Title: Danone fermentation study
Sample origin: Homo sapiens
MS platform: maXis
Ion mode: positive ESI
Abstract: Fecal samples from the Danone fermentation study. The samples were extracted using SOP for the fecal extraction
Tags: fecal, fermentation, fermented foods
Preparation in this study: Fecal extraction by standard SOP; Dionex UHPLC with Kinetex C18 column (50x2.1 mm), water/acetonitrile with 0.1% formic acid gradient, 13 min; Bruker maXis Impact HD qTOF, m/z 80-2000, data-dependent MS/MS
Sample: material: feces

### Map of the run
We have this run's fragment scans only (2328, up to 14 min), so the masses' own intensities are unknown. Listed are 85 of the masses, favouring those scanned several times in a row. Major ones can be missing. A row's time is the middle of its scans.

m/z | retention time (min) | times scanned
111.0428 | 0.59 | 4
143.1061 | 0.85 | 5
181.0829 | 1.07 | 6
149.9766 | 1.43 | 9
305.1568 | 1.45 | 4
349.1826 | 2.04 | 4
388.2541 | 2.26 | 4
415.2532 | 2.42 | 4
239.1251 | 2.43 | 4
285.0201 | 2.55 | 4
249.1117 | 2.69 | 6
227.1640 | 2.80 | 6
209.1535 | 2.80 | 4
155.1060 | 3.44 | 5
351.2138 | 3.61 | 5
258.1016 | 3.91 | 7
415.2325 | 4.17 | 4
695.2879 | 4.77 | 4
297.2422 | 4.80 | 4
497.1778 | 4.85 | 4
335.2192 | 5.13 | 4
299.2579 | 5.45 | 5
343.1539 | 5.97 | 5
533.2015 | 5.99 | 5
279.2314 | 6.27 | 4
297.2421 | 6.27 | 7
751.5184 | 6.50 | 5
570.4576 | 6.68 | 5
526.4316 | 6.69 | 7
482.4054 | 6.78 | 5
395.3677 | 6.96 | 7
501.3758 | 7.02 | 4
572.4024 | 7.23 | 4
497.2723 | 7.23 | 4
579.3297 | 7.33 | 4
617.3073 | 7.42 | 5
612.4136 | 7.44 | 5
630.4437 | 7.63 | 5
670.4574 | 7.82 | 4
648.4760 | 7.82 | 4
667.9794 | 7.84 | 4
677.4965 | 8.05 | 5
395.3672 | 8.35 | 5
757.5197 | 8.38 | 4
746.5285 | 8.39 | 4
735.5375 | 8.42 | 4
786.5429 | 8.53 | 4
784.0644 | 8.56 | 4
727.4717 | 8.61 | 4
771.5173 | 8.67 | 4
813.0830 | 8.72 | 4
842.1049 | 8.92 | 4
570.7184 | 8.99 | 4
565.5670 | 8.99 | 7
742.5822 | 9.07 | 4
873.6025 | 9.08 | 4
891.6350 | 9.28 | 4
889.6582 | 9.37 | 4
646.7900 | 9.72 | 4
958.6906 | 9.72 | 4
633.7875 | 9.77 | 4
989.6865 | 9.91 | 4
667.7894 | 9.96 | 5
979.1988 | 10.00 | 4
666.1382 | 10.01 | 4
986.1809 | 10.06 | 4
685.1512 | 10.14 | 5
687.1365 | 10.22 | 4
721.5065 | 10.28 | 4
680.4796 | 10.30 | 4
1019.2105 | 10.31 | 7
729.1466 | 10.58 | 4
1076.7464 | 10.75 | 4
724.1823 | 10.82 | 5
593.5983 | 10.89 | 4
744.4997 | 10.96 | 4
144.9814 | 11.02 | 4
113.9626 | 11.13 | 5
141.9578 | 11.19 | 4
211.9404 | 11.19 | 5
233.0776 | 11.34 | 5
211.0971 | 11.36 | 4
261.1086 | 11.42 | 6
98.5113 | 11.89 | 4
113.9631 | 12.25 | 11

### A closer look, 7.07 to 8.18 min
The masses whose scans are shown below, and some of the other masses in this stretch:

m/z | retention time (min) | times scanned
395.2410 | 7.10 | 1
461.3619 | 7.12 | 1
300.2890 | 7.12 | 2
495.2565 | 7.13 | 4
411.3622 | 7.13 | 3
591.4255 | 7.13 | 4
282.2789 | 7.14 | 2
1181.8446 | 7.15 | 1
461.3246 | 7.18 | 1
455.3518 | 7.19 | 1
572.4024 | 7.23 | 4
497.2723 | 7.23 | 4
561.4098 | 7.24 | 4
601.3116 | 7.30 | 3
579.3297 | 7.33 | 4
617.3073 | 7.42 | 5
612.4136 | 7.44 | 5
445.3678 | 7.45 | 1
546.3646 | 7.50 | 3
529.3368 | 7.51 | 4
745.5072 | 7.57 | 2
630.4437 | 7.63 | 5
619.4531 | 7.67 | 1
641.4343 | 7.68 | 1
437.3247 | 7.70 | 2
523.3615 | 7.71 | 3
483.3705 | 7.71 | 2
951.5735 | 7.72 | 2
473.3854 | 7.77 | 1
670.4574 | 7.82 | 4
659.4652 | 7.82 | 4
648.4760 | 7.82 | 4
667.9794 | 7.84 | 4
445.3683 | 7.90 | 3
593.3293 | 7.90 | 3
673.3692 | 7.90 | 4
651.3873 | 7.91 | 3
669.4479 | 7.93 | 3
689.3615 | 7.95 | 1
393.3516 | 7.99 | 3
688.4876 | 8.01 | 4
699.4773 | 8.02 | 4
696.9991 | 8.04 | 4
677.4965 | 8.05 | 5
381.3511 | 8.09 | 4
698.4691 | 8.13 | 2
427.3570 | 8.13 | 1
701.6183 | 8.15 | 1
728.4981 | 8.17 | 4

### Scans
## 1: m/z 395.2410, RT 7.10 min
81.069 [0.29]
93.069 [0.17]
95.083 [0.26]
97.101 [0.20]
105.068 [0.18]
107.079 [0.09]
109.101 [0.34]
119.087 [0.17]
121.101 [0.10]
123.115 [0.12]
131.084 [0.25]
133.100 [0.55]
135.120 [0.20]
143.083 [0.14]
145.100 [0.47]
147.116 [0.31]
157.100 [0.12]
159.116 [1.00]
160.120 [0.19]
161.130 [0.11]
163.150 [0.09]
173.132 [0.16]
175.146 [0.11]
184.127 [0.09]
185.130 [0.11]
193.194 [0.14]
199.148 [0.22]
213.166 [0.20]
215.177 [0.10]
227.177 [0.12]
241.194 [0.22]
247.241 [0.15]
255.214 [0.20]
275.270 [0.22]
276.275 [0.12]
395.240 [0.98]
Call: Tentative composition C22H35O6+. This scan alone may not settle the call. Estimated probability 0.78.
Fragment ions:
  m/z 395.240 C22H35O6+ (precursor)
  m/z 247.241 C18H31+ loss of C4H4O6
  m/z 241.194 C18H25+ loss of C4H10O6
  m/z 199.148 C15H19+ loss of C7H16O6
  m/z 193.194 C14H25+
  m/z 173.132 C13H17+
  m/z 159.116 C12H15+
  m/z 147.116 C11H15+
  m/z 145.100 C11H13+
  m/z 133.100 C10H13+
  m/z 121.101 C9H13+
  m/z 109.101 C8H13+
  m/z 97.101 C7H13+
  m/z 93.069 C7H9+

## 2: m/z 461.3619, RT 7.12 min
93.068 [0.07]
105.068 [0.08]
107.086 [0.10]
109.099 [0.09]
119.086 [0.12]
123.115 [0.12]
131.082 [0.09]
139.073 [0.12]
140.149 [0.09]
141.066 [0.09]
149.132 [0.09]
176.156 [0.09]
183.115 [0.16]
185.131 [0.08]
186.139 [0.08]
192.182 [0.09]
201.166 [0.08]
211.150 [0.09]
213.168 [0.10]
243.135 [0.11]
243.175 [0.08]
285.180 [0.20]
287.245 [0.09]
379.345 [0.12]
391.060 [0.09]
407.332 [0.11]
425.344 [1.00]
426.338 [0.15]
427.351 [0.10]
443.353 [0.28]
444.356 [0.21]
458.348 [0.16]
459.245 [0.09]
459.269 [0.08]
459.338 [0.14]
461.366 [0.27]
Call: Ion formula C29H49O4+; adduct and structure open.

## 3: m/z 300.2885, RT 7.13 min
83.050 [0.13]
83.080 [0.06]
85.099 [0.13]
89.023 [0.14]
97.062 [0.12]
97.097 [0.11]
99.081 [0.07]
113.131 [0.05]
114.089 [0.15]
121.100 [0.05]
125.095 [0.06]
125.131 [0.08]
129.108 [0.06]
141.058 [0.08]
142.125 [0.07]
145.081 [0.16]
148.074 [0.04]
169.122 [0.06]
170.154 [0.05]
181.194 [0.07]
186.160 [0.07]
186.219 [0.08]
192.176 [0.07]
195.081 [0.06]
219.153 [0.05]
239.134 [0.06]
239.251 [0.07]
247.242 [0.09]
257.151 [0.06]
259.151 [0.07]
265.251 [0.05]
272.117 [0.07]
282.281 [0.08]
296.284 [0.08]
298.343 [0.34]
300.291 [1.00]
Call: Tentative composition C18H38NO2+.

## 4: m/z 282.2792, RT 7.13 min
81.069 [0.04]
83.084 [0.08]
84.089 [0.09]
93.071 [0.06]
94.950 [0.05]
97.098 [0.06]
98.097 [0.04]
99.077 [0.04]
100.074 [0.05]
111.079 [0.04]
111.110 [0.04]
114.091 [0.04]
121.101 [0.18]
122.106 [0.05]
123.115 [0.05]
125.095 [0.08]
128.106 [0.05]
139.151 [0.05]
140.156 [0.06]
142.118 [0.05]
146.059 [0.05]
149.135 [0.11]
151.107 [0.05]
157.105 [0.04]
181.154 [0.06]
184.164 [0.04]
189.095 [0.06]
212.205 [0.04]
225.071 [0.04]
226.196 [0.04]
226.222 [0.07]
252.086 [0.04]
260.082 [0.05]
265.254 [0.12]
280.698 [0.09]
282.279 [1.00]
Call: Ion formula C18H36NO+; adduct and structure open.

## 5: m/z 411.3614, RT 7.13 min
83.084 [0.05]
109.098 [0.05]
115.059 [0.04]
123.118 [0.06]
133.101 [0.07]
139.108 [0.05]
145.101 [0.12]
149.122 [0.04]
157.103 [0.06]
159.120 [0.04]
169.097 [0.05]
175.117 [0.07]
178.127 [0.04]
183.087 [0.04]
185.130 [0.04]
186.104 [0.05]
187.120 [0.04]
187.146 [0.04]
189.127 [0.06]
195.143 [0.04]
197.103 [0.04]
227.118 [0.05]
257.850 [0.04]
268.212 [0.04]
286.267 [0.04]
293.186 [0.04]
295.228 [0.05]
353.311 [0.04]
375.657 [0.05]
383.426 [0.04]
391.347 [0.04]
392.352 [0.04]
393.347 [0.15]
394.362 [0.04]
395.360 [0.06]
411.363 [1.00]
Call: Tentative composition C29H47O+.

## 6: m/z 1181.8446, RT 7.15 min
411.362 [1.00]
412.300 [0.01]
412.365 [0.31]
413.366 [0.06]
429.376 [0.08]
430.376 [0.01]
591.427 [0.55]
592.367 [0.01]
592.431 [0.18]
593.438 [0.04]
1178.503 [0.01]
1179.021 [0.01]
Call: Ion formula C70H117O14+; adduct and structure open. Some main peaks are unassigned, so the spectrum may be mixed.

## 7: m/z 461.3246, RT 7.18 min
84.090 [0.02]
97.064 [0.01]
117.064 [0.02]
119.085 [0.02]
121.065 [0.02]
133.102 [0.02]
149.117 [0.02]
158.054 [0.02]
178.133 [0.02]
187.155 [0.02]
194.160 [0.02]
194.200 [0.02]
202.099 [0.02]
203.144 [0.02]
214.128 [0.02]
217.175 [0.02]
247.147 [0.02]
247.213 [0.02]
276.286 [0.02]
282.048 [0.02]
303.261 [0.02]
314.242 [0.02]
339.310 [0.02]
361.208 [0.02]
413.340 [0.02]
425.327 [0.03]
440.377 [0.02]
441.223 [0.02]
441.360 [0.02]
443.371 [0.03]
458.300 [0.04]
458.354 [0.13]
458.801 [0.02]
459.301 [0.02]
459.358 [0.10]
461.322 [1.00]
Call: Tentative composition C28H45O5+. This scan alone may not settle the call.

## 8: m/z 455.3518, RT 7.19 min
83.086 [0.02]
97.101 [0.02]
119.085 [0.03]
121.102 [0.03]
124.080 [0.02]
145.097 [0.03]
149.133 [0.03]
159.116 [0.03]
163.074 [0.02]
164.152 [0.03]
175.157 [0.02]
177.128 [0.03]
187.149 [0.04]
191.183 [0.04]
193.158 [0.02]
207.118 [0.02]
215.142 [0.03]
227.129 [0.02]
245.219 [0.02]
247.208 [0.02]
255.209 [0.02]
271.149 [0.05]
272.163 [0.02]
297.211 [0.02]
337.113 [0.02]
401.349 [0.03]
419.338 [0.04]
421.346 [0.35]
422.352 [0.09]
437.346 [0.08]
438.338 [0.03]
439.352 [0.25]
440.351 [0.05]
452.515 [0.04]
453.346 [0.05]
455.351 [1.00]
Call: Ion formula C30H47O3+; adduct and structure open.

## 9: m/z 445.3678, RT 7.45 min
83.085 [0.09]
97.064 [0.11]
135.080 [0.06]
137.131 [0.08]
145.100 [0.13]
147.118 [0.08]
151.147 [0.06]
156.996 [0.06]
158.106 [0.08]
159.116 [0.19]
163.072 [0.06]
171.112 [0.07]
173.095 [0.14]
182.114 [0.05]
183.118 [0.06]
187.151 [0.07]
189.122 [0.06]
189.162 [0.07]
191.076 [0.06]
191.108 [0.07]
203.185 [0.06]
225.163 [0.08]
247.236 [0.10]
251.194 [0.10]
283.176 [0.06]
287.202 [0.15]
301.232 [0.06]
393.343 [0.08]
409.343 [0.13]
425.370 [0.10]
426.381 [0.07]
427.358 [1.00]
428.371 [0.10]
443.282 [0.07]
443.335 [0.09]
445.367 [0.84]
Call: Ion formula C29H49O3+; adduct and structure open. Estimated probability 0.96.
Fragment ions:
  m/z 445.367 C29H49O3+ (precursor)
  m/z 427.358 C29H47O2+ loss of H2O
  m/z 225.163 C17H21+
  m/z 159.116 C12H15+
  m/z 135.080 C9H11O+
  m/z 97.064 C6H9O+
  m/z 83.085 C6H11+
Possible structures for C29H48O3 [M+H]+ (probability):
  23-methylergosta-7, 22-diene-3beta, 5alpha, 6beta-triol, CC(=CC(C)C1CCC2C3=CC(O)C4(O)CC(O)CCC4(C)C3CCC21C)C(C)C(C)C (0.14)
  globosterol, CC(C)C(C)CC=CC(C)C1CCC2C3=CC(O)C4(O)CC(O)CCC4(C)C3CCC21C (0.08)
  CCC(CCC(C)C1CCC2C1(C)CCC1C23C=CC2(CC(O)CCC12C)OO3)C(C)C (0.08)
  CCC(CCC(C)C1CCC2C3=C(CCC21C)C1(C)CCC(O)CC12OC2C3O)C(C)C (0.04)
  other (0.66)

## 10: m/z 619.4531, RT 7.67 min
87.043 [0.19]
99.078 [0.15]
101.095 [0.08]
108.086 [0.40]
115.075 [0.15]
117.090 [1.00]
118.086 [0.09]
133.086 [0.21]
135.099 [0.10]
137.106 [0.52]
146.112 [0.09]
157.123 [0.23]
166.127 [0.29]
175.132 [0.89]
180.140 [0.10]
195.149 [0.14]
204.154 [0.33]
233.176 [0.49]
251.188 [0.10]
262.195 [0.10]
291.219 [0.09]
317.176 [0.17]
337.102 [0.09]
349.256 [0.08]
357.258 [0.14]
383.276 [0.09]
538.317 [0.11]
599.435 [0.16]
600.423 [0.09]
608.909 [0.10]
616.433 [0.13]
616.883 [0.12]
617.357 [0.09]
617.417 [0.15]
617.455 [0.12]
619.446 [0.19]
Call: By mass alone: 133.086 C6H13O3+, 118.086 C5H12NO2+, 87.043 C4H7O2+. Commonly read as 133.086 (polyethylene glycol unit), though other structures fit. Formula: undetermined. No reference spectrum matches.

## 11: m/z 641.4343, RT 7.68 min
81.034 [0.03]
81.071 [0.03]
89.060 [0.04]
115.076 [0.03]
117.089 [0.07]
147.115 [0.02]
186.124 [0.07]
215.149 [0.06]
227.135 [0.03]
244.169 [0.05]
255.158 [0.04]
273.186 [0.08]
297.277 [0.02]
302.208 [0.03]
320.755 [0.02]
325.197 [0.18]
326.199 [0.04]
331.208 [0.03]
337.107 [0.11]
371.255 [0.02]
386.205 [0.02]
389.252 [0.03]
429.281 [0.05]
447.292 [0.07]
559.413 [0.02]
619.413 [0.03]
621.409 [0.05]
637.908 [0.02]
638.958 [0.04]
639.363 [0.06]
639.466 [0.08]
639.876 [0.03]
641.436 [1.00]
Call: By mass alone: 115.076 C6H11O2+, 89.060 C4H9O2+, 81.034 C5H5O+. Commonly read as 89.060 (polyethylene glycol unit), though other structures fit. Formula: undetermined. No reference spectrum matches.

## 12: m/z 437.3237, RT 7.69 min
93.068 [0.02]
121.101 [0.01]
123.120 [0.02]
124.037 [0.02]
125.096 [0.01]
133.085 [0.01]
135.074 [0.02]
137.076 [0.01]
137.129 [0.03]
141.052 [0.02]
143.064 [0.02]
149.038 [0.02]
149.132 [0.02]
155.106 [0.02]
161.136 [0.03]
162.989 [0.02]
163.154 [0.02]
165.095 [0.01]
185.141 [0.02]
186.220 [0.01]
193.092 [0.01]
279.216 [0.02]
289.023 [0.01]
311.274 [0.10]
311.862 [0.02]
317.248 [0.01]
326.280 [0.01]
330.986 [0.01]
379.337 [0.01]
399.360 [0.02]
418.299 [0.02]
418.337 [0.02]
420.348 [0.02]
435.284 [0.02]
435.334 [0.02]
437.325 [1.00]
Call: Tentative composition C26H45O5+. This scan alone may not settle the call.

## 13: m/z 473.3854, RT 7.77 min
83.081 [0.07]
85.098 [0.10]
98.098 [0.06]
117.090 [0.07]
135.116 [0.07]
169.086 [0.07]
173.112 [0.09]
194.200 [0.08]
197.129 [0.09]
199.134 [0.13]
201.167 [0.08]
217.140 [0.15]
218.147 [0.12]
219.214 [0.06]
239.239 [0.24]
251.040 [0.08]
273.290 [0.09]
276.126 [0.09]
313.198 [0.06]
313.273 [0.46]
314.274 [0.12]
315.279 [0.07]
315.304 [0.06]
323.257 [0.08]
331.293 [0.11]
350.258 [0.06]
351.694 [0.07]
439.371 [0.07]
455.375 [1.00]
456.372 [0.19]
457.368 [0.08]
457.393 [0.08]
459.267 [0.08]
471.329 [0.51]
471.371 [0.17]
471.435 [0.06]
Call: Ion formula C27H53O6+; adduct and structure open. This scan alone may not settle the call.

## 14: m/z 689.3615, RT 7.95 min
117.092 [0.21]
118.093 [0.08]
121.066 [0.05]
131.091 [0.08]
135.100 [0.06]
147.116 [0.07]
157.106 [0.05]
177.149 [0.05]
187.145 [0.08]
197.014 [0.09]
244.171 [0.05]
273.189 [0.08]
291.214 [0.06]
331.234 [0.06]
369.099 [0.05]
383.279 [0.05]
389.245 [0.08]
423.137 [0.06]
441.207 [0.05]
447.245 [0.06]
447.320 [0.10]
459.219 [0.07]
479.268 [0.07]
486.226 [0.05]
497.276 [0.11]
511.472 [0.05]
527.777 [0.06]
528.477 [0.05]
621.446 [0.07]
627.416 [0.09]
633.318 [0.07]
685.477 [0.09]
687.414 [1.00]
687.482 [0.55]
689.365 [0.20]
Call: By mass alone: 147.116 C11H15+, 117.092 C6H13O2+. Formula: undetermined. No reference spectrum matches.

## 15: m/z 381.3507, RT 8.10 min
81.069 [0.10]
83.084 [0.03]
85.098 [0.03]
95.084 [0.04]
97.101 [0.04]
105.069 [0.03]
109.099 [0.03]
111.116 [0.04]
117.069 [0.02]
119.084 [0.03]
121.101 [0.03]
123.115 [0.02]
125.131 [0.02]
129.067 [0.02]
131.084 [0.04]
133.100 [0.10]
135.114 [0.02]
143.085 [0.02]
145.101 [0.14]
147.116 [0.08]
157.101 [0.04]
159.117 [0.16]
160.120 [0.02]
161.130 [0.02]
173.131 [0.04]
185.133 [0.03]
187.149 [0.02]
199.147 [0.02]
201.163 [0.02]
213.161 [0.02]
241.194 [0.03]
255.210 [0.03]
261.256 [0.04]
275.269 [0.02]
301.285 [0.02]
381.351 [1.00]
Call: Ion formula C28H45+; adduct and structure open. Estimated probability 0.97. Class: Steroids and steroid derivatives.
Fragment ions:
  m/z 381.351 C28H45+ (precursor)
  m/z 261.256 C19H33+ loss of C9H12
  m/z 255.210 C19H27+ loss of C9H18
  m/z 241.194 C18H25+ loss of C10H20
  m/z 201.163 C15H21+ loss of C13H24
  m/z 199.147 C15H19+ loss of C13H26
  m/z 185.133 C14H17+ loss of C14H28
  m/z 173.131 C13H17+
  m/z 159.117 C12H15+
  m/z 157.101 C12H13+
  m/z 147.116 C11H15+
  m/z 145.101 C11H13+
  m/z 143.085 C11H11+
  m/z 131.084 C10H11+
  m/z 121.101 C9H13+
  m/z 105.069 C8H9+
  m/z 97.101 C7H13+

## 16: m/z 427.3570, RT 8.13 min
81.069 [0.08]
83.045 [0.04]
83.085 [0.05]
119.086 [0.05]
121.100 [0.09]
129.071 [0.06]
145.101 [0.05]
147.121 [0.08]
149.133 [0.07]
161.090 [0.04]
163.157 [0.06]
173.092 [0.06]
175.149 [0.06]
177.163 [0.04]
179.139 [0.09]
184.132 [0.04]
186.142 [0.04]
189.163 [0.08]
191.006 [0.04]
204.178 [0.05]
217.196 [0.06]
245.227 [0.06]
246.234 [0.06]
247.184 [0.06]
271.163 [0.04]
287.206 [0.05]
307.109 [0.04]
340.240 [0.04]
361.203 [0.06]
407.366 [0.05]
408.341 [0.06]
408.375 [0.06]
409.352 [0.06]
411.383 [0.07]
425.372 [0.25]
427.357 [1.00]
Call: Tentative composition C29H47O2+.

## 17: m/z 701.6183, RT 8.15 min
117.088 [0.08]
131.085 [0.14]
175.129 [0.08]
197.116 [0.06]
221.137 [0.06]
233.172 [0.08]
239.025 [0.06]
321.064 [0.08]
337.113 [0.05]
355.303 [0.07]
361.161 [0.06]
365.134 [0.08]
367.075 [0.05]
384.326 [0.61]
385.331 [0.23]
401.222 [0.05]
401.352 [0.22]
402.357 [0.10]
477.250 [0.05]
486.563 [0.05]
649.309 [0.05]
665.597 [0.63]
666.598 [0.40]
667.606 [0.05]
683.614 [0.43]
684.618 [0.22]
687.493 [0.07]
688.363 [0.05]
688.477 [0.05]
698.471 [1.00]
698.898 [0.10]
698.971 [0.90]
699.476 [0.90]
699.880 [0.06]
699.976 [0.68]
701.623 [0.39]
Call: Tentative composition C44H81N2O4+. Some main peaks are unassigned, so the spectrum may be mixed.

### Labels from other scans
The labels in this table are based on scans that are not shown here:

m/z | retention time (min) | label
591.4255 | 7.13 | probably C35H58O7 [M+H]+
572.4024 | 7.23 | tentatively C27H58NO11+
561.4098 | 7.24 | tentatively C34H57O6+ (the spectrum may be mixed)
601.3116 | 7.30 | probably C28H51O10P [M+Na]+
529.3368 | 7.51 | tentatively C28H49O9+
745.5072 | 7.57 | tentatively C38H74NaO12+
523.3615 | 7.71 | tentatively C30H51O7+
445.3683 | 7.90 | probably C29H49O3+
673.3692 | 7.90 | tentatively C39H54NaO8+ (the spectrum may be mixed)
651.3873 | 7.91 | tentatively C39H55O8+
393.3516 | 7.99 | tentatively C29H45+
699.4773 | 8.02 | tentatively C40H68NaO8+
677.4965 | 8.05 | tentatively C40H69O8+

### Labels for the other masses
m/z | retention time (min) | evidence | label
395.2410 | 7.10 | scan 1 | tentatively C22H35O6+
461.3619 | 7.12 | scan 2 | probably C29H49O4+
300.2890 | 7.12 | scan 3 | tentatively C18H38NO2+
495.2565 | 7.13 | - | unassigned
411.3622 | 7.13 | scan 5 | tentatively C29H47O+
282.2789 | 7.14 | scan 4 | probably C18H36NO+
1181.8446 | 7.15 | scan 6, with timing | probably [2M+H]+ of the molecule that gives 591.4255 (C35H58O7)
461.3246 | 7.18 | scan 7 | tentatively C28H45O5+
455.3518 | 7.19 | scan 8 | probably C30H47O3+
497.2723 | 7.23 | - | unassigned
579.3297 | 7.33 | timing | probably [M+H]+ of the molecule that gives 601.3116 (C28H51O10P)
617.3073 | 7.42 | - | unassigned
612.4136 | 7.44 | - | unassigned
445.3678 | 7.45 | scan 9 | C29H49O3+
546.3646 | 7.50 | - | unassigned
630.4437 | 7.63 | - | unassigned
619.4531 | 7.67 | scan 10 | unassigned
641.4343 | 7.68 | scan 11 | unassigned
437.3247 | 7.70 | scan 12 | tentatively C26H45O5+
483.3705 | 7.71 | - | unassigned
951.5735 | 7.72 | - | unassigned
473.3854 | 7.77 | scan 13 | probably C27H53O6+
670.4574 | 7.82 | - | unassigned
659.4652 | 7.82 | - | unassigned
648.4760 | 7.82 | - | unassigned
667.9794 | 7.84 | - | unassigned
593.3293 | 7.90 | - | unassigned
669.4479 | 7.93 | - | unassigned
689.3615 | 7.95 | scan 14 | unassigned
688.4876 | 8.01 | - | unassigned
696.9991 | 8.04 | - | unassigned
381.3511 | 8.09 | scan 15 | C28H45+
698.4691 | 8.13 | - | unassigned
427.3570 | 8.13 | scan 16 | tentatively C29H47O2+
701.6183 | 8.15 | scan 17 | tentatively C44H81N2O4+ (the spectrum may be mixed)
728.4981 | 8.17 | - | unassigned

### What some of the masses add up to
- At 7.13 min, 2 masses probably come from one molecule, C35H58O7: 591.4255 [M+H]+ and 1181.8446 [2M+H]+.
- At 7.30 min, 2 masses probably come from one molecule, C28H51O10P: 601.3116 [M+Na]+ and 579.3297 [M+H]+.